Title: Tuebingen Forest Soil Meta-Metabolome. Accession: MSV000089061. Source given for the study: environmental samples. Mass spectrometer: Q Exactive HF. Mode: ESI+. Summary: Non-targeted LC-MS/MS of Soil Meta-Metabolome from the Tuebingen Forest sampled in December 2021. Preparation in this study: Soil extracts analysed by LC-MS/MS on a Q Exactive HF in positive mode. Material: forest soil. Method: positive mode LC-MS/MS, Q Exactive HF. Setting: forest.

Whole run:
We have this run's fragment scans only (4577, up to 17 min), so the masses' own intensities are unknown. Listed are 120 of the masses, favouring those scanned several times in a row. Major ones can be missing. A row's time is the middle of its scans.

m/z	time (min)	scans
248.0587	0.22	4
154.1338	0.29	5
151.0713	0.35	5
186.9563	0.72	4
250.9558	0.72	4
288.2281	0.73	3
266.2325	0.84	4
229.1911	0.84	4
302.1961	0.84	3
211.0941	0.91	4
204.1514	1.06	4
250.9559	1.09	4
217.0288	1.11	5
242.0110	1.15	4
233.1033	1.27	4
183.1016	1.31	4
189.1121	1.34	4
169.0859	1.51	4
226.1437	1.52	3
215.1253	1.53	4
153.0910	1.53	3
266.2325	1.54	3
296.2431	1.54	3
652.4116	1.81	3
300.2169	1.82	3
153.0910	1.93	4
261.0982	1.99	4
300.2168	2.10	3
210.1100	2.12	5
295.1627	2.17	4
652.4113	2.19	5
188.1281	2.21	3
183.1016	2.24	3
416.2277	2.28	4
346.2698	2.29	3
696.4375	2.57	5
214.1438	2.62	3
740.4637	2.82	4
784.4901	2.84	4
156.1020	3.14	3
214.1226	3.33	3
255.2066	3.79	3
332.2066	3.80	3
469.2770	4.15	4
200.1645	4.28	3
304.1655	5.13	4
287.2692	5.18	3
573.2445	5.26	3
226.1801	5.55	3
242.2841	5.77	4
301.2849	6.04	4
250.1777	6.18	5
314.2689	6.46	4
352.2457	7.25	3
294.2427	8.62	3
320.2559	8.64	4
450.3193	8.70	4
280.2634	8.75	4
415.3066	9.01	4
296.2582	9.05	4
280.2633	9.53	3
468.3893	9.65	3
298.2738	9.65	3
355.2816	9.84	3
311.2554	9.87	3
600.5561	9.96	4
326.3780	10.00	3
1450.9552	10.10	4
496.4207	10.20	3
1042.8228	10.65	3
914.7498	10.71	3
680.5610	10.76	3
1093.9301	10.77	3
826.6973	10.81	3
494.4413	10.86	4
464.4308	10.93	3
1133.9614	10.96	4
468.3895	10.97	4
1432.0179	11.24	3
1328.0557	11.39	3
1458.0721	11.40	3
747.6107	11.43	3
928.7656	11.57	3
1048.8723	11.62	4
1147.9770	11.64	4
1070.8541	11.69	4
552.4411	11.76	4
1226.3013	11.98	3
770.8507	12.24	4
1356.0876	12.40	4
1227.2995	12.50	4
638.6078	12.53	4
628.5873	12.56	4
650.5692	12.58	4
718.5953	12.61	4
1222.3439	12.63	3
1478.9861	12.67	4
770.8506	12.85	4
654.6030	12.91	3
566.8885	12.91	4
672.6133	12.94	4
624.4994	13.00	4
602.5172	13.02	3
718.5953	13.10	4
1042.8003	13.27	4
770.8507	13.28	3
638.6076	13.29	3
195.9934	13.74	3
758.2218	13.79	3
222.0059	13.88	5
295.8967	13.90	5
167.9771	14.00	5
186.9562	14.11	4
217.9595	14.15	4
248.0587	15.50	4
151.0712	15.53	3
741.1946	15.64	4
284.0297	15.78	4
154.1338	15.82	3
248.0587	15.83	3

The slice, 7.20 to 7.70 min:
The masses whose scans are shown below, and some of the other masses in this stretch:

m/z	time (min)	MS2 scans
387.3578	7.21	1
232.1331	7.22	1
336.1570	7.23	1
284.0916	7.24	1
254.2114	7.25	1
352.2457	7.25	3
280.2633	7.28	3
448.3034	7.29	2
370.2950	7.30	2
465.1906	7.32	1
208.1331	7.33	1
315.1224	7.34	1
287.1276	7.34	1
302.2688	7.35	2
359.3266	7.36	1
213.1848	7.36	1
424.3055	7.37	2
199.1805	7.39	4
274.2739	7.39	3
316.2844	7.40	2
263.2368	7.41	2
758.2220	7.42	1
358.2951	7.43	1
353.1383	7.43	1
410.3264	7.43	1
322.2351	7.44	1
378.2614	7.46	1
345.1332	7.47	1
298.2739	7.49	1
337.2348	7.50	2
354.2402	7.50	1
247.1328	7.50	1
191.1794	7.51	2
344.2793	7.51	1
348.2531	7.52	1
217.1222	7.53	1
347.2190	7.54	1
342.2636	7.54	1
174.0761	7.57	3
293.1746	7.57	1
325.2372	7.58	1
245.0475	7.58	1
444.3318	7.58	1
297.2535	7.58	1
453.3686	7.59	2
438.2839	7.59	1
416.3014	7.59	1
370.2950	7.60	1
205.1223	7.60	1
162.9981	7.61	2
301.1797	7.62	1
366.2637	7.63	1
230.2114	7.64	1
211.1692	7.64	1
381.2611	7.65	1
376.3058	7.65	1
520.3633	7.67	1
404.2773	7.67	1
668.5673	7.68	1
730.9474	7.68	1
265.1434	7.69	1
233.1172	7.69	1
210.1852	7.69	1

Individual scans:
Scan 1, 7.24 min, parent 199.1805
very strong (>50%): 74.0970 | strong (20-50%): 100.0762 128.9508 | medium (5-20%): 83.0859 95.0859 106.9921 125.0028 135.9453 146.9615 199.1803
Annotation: C11H23N2O+; most likely C11H22N2O as [M+H]+. No structure assigned. Estimated probability 0.94.
Peak formulas, by exact mass:
- 74.0970 C4H12N+
- 83.0859 C6H11+
- 95.0859 C7H11+
- 100.0762 C5H10NO+ (loss of C6H13N)
- 199.1803 C11H23N2O+ (precursor)
Possible structures for C11H22N2O [M+H]+ (probability):
- 3-cyclohexyl-1,1-diethylurea, CCN(CC)C(=O)NC1CCCCC1: 0.45
- something else: 0.55

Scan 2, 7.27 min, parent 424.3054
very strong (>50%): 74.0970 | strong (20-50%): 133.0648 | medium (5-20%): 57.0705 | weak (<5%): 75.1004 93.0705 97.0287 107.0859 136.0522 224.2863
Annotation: The ion is C24H42NO5+. A better scan would help confirm this. Estimated probability 0.97.
Peak formulas, by exact mass:
- 57.0705 C4H9+
- 97.0287 C5H5O2+
- 133.0648 C9H9O+

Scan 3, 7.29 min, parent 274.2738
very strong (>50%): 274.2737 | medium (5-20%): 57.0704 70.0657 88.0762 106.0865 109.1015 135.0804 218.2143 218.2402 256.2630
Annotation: The ion is C16H36NO2+. Estimated probability 1.00.
Peak formulas, by exact mass:
- 57.0704 C4H9+
- 109.1015 C8H13+
- 274.2737 C16H36NO2+ (precursor)

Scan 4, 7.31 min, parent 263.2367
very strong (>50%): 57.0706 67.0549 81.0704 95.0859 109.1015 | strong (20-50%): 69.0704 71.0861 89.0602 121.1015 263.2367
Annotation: The ion is C18H31O+. Estimated probability 1.00.
Peak formulas, by exact mass:
- 57.0706 C4H9+
- 67.0549 C5H7+
- 69.0704 C5H9+
- 71.0861 C5H11+
- 81.0704 C6H9+
- 95.0859 C7H11+
- 109.1015 C8H13+
- 121.1015 C9H13+
- 263.2367 C18H31O+ (precursor)

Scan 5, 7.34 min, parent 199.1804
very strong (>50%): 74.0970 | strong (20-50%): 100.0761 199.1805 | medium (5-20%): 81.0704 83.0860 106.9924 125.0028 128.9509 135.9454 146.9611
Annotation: C11H23N2O+; most likely C11H22N2O as [M+H]+. No structure assigned. Estimated probability 0.95. Likely class: Organic carbonic acids and derivatives.
Peak formulas, by exact mass:
- 74.0970 C4H12N+
- 81.0704 C6H9+
- 83.0860 C6H11+
- 100.0761 C5H10NO+ (loss of C6H13N)
- 199.1805 C11H23N2O+ (precursor)
Possible structures for C11H22N2O [M+H]+ (probability):
- 3-cyclohexyl-1,1-diethylurea, CCN(CC)C(=O)NC1CCCCC1: 0.45
- something else: 0.55

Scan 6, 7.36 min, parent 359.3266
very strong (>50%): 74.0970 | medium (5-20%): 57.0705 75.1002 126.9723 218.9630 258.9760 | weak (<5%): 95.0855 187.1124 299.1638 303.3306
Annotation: Tentative composition C20H43N2O3+. This spectrum alone may not be enough to confirm it. Estimated probability 0.54.
Peak formulas, by exact mass:
- 57.0705 C4H9+
- 74.0970 C4H12N+
- 95.0855 C7H11+

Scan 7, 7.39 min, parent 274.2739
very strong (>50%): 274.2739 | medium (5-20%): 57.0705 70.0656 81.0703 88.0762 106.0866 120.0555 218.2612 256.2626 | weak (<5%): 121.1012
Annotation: The ion is C16H36NO2+. Estimated probability 1.00.
Peak formulas, by exact mass:
- 57.0705 C4H9+
- 81.0703 C6H9+
- 121.1012 C9H13+
- 274.2739 C16H36NO2+ (precursor)

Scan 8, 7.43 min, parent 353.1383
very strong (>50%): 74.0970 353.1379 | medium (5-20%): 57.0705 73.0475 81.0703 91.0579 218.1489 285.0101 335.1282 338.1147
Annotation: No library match. Candidate ion formulas, none certain: C13H25N2O7S+, score 0.31. Mass differences fit H2O to 335.1282. Low-mass fragments fit 81.0703 C6H9+, 74.0970 C4H12N+, 57.0705 C4H9+.

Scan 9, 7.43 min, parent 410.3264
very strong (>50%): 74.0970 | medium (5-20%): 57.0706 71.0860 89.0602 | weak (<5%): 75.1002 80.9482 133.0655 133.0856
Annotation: Tentative composition C24H44NO4+. Estimated probability 0.79.
Peak formulas, by exact mass:
- 57.0706 C4H9+
- 71.0860 C5H11+
- 74.0970 C4H12N+

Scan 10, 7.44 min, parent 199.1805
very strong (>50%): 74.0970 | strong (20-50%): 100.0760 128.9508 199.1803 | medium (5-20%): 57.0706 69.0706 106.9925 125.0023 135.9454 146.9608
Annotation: C11H23N2O+; most likely C11H22N2O as [M+H]+. No structure assigned. Estimated probability 0.94. Likely class: Organic carbonic acids and derivatives.
Peak formulas, by exact mass:
- 57.0706 C4H9+
- 69.0706 C5H9+
- 74.0970 C4H12N+
- 100.0760 C5H10NO+ (loss of C6H13N)
- 199.1803 C11H23N2O+ (precursor)
Possible structures for C11H22N2O [M+H]+ (probability):
- 3-cyclohexyl-1,1-diethylurea, CCN(CC)C(=O)NC1CCCCC1: 0.45
- something else: 0.55

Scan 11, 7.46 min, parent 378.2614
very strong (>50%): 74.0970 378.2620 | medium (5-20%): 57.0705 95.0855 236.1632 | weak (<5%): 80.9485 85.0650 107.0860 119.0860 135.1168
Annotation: Tentative composition C20H37NNaO4+. Another ion of the same compound would help confirm this. Estimated probability 0.77.
Peak formulas, by exact mass:
- 57.0705 C4H9+
- 74.0970 C4H12N+
- 85.0650 C5H9O+
- 95.0855 C7H11+
- 107.0860 C8H11+
- 119.0860 C9H11+
- 135.1168 C10H15+
- 236.1632 C12H23NNaO2+
- 378.2620 C20H37NNaO4+ (precursor)

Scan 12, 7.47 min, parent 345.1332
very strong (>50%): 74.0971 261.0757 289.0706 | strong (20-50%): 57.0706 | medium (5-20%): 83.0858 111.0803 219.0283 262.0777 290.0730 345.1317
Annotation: Tentative composition C19H21O6+. Estimated probability 0.71.
Peak formulas, by exact mass:
- 57.0706 C4H9+
- 83.0858 C6H11+
- 111.0803 C7H11O+
- 261.0757 C14H13O5+ (loss of C5H8O)
- 289.0706 C15H13O6+ (loss of C4H8)
- 345.1317 C19H21O6+ (precursor)

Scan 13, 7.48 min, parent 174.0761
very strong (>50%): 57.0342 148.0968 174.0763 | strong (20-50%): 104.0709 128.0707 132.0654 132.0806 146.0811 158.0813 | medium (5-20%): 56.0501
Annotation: The ion is C7H12NO4+. Estimated probability 0.98.
Peak formulas, by exact mass:
- 56.0501 C3H6N+
- 57.0342 C3H5O+
- 104.0709 C4H10NO2+ (loss of C3H2O2)
- 128.0707 C6H10NO2+ (loss of CH2O2)
- 132.0654 C5H10NO3+ (loss of C2H2O)
- 146.0811 C6H12NO3+ (loss of CO)
- 174.0763 C7H12NO4+ (precursor)

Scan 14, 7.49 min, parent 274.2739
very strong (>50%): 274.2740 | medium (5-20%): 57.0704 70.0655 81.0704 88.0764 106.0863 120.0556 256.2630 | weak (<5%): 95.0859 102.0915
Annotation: The ion is C16H36NO2+. Estimated probability 1.00.
Peak formulas, by exact mass:
- 57.0704 C4H9+
- 81.0704 C6H9+
- 95.0859 C7H11+
- 274.2740 C16H36NO2+ (precursor)

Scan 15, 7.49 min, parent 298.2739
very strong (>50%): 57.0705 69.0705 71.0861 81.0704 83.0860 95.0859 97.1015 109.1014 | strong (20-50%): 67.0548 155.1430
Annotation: The ion is C18H36NO2+. Estimated probability 1.00.
Peak formulas, by exact mass:
- 57.0705 C4H9+
- 67.0548 C5H7+
- 69.0705 C5H9+
- 71.0861 C5H11+
- 81.0704 C6H9+
- 83.0860 C6H11+
- 95.0859 C7H11+
- 97.1015 C7H13+
- 109.1014 C8H13+
- 155.1430 C10H19O+

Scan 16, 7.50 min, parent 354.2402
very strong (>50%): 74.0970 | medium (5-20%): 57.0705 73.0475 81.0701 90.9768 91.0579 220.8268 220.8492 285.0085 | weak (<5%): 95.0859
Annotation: The ion is C18H37KNO3+. Another ion of the same compound would help confirm this. Estimated probability 0.96.
Peak formulas, by exact mass:
- 57.0705 C4H9+
- 74.0970 C4H12N+
- 81.0701 C6H9+

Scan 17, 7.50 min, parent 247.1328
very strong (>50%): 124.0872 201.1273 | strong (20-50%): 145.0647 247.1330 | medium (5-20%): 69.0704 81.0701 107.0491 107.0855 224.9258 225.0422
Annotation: The ion is C15H19O3+. Estimated probability 1.00.
Peak formulas, by exact mass:
- 69.0704 C5H9+
- 81.0701 C6H9+
- 107.0491 C7H7O+
- 107.0855 C8H11+
- 145.0647 C10H9O+
- 201.1273 C14H17O+ (loss of CH2O2)
- 247.1330 C15H19O3+ (precursor)

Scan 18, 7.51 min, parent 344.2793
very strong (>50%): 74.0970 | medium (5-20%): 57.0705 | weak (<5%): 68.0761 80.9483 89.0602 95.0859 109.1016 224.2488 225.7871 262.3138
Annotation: Tentative composition C19H38NO4+. A better scan would help confirm this. Estimated probability 0.76.
Peak formulas, by exact mass:
- 57.0705 C4H9+
- 74.0970 C4H12N+
- 95.0859 C7H11+

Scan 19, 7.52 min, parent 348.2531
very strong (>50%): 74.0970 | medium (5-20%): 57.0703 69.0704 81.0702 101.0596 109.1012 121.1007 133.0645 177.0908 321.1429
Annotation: The ion is C21H34NO3+. Estimated probability 1.00.
Peak formulas, by exact mass:
- 57.0703 C4H9+
- 69.0704 C5H9+
- 74.0970 C4H12N+
- 81.0702 C6H9+
- 101.0596 C5H9O2+
- 109.1012 C8H13+
- 121.1007 C9H13+
- 133.0645 C9H9O+
- 177.0908 C11H13O2+

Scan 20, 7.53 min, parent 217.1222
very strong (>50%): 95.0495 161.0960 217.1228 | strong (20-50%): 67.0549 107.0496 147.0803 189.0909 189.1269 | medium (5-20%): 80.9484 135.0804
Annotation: The ion is C14H17O2+. Estimated probability 0.99.
Peak formulas, by exact mass:
- 67.0549 C5H7+
- 95.0495 C6H7O+
- 107.0496 C7H7O+
- 135.0804 C9H11O+ (loss of C5H6O)
- 147.0803 C10H11O+ (loss of C4H6O)
- 161.0960 C11H13O+ (loss of C3H4O)
- 189.0909 C12H13O2+ (loss of C2H4)
- 217.1228 C14H17O2+ (precursor)

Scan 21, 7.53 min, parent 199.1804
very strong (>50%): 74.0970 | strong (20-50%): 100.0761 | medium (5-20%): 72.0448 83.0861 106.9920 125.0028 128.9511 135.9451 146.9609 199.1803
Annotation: C11H23N2O+; most likely C11H22N2O as [M+H]+. No structure assigned. Estimated probability 0.95. Likely class: Organic carbonic acids and derivatives.
Peak formulas, by exact mass:
- 72.0448 C3H6NO+
- 74.0970 C4H12N+
- 83.0861 C6H11+
- 100.0761 C5H10NO+ (loss of C6H13N)
- 199.1803 C11H23N2O+ (precursor)
Possible structures for C11H22N2O [M+H]+ (probability):
- 3-cyclohexyl-1,1-diethylurea, CCN(CC)C(=O)NC1CCCCC1: 0.45
- something else: 0.55

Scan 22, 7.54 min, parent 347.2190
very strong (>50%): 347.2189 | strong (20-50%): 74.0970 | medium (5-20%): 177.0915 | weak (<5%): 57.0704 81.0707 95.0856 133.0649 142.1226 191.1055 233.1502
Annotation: The ion is C19H32NaO4+. Another ion of the same compound would help confirm this.

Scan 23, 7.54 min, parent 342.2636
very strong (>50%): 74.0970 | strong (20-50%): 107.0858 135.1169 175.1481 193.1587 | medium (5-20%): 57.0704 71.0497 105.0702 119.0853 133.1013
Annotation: The ion is C19H36NO4+. Estimated probability 0.99.
Peak formulas, by exact mass:
- 57.0704 C4H9+
- 71.0497 C4H7O+
- 105.0702 C8H9+
- 107.0858 C8H11+
- 119.0853 C9H11+
- 133.1013 C10H13+
- 135.1169 C10H15+
- 175.1481 C13H19+
- 193.1587 C13H21O+

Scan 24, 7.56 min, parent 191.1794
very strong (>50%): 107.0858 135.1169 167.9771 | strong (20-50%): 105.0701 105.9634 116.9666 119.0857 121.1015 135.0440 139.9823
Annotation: The ion is C14H23+. Estimated probability 0.98.
Peak formulas, by exact mass:
- 105.0701 C8H9+ (loss of C6H14)
- 107.0858 C8H11+ (loss of C6H12)
- 119.0857 C9H11+ (loss of C5H12)
- 121.1015 C9H13+ (loss of C5H10)
- 135.1169 C10H15+ (loss of C4H8)

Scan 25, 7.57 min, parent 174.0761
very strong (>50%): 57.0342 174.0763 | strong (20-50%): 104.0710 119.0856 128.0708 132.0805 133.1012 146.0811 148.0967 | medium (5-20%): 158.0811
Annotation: The ion is C7H12NO4+. Estimated probability 0.98.
Peak formulas, by exact mass:
- 57.0342 C3H5O+
- 104.0710 C4H10NO2+ (loss of C3H2O2)
- 128.0708 C6H10NO2+ (loss of CH2O2)
- 146.0811 C6H12NO3+ (loss of CO)
- 174.0763 C7H12NO4+ (precursor)

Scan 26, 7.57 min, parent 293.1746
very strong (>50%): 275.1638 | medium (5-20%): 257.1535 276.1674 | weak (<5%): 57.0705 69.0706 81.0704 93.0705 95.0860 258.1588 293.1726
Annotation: C17H25O4+; most likely C17H24O4 as [M+H]+. No structure assigned.

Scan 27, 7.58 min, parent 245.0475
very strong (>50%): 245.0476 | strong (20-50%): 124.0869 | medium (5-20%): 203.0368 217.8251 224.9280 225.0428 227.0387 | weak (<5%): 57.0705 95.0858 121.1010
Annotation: The ion is C13H10ClN2O+. A better scan would help confirm this.

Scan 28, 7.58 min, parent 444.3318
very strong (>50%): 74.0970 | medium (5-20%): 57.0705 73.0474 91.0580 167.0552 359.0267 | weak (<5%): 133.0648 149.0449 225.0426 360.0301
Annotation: Tentative composition C24H46NO6+. Another ion of the same compound would help confirm this. Estimated probability 0.86.
Peak formulas, by exact mass:
- 57.0705 C4H9+
- 74.0970 C4H12N+
- 149.0449 C5H9O5+
- 167.0552 C5H11O6+

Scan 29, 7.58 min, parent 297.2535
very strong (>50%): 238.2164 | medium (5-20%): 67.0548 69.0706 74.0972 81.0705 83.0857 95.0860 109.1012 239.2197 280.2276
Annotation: Tentative composition C17H33N2O2+. Estimated probability 0.84.
Peak formulas, by exact mass:
- 67.0548 C5H7+
- 69.0706 C5H9+
- 74.0972 C4H12N+
- 81.0705 C6H9+
- 83.0857 C6H11+
- 95.0860 C7H11+
- 109.1012 C8H13+
- 238.2164 C15H28NO+ (loss of C2H5NO)
- 280.2276 C17H30NO2+ (loss of NH3)

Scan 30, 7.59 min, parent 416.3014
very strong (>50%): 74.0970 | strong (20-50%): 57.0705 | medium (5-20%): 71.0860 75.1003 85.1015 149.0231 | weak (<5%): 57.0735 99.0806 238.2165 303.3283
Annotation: The ion is C22H42NO6+. Estimated probability 0.92.
Peak formulas, by exact mass:
- 57.0705 C4H9+
- 71.0860 C5H11+
- 74.0970 C4H12N+
- 85.1015 C6H13+
- 99.0806 C6H11O+
- 149.0231 C8H5O3+
- 238.2165 C15H28NO+

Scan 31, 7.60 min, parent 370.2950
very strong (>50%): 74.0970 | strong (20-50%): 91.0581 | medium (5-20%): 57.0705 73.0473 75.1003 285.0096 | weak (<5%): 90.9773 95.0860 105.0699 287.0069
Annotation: The ion is C21H40NO4+. Estimated probability 0.99.
Peak formulas, by exact mass:
- 57.0705 C4H9+
- 95.0860 C7H11+

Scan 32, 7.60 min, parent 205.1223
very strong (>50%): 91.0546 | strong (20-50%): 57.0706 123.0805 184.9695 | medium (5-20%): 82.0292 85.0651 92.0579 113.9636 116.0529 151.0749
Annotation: The ion is C13H17O2+. Estimated probability 1.00.
Peak formulas, by exact mass:
- 57.0706 C4H9+
- 85.0651 C5H9O+
- 91.0546 C7H7+
- 123.0805 C8H11O+ (loss of C5H6O)

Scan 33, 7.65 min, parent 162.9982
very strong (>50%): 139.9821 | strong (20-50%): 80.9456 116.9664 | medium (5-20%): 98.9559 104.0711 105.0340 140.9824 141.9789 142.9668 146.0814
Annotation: Reads as inorganic or metal-containing ion. Estimated probability 0.80.

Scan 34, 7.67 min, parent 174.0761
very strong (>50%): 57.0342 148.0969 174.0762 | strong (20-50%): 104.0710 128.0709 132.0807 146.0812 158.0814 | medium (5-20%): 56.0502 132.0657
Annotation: The ion is C7H12NO4+. Estimated probability 0.98.
Peak formulas, by exact mass:
- 56.0502 C3H6N+
- 57.0342 C3H5O+
- 104.0710 C4H10NO2+ (loss of C3H2O2)
- 128.0709 C6H10NO2+ (loss of CH2O2)
- 132.0657 C5H10NO3+ (loss of C2H2O)
- 146.0812 C6H12NO3+ (loss of CO)
- 174.0762 C7H12NO4+ (precursor)

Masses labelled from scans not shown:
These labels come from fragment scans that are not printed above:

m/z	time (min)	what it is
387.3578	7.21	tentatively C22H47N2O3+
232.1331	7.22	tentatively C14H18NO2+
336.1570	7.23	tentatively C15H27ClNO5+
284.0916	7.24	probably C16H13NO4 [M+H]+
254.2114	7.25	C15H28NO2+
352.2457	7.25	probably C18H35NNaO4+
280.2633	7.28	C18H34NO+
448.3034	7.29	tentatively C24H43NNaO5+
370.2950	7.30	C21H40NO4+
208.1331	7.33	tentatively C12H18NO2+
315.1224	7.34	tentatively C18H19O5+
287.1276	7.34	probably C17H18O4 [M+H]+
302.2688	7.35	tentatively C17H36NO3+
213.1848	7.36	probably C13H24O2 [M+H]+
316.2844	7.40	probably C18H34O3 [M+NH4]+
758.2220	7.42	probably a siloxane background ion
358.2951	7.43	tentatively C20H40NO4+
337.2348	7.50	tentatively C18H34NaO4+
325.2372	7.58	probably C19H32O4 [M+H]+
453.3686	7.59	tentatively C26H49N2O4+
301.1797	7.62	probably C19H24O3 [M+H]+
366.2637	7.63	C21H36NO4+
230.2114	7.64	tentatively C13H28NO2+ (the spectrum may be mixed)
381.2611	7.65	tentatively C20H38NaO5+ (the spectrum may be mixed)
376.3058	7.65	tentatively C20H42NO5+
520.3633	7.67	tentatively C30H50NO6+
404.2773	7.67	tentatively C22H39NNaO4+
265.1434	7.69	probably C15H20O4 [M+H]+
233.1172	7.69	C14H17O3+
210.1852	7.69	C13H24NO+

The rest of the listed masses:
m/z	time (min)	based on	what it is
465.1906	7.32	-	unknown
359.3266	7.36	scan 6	tentatively C20H43N2O3+
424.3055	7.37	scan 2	probably C24H42NO5+
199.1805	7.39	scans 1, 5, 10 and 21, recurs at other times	probably C11H22N2O [M+H]+ (perhaps background, or a peak's tail)
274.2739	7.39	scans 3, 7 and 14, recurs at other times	C16H36NO2+ (perhaps background, or a peak's tail)
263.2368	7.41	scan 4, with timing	probably [M+H-2H2O]+ of the molecule that gives 316.2844 (C18H34O3)
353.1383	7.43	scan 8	unknown
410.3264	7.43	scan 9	tentatively C24H44NO4+
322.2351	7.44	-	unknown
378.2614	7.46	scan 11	tentatively C20H37NNaO4+
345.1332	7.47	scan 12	tentatively C19H21O6+
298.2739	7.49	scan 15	C18H36NO2+
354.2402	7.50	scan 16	probably C18H37KNO3+
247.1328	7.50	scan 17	C15H19O3+
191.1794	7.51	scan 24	C14H23+
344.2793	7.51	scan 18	tentatively C19H38NO4+
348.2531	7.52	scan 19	C21H34NO3+
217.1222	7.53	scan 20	C14H17O2+
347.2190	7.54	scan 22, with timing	probably [M+Na]+ of the molecule that gives 325.2372 (C19H32O4)
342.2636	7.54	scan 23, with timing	probably [M+NH4]+ of the molecule that gives 325.2372 (C19H32O4)
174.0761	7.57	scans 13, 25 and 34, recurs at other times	C7H12NO4+ (perhaps background, or a peak's tail)
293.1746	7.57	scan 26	probably C17H24O4 [M+H]+
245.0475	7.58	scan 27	probably C13H10ClN2O+
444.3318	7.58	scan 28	tentatively C24H46NO6+
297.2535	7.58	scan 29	tentatively C17H33N2O2+
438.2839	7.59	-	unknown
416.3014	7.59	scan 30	C22H42NO6+
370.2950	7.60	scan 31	C21H40NO4+
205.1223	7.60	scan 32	C13H17O2+
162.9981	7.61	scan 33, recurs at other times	probably an inorganic or metal-containing ion (perhaps background, or a peak's tail)
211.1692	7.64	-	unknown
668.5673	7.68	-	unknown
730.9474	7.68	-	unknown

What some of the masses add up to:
- At 7.40 min, 2 masses probably come from one molecule, C18H34O3: 316.2844 [M+NH4]+ and 263.2368 [M+H-2H2O]+.
- At 7.58 min, 3 masses probably come from one molecule, C19H32O4: 325.2372 [M+H]+, 347.2190 [M+Na]+ and 342.2636 [M+NH4]+.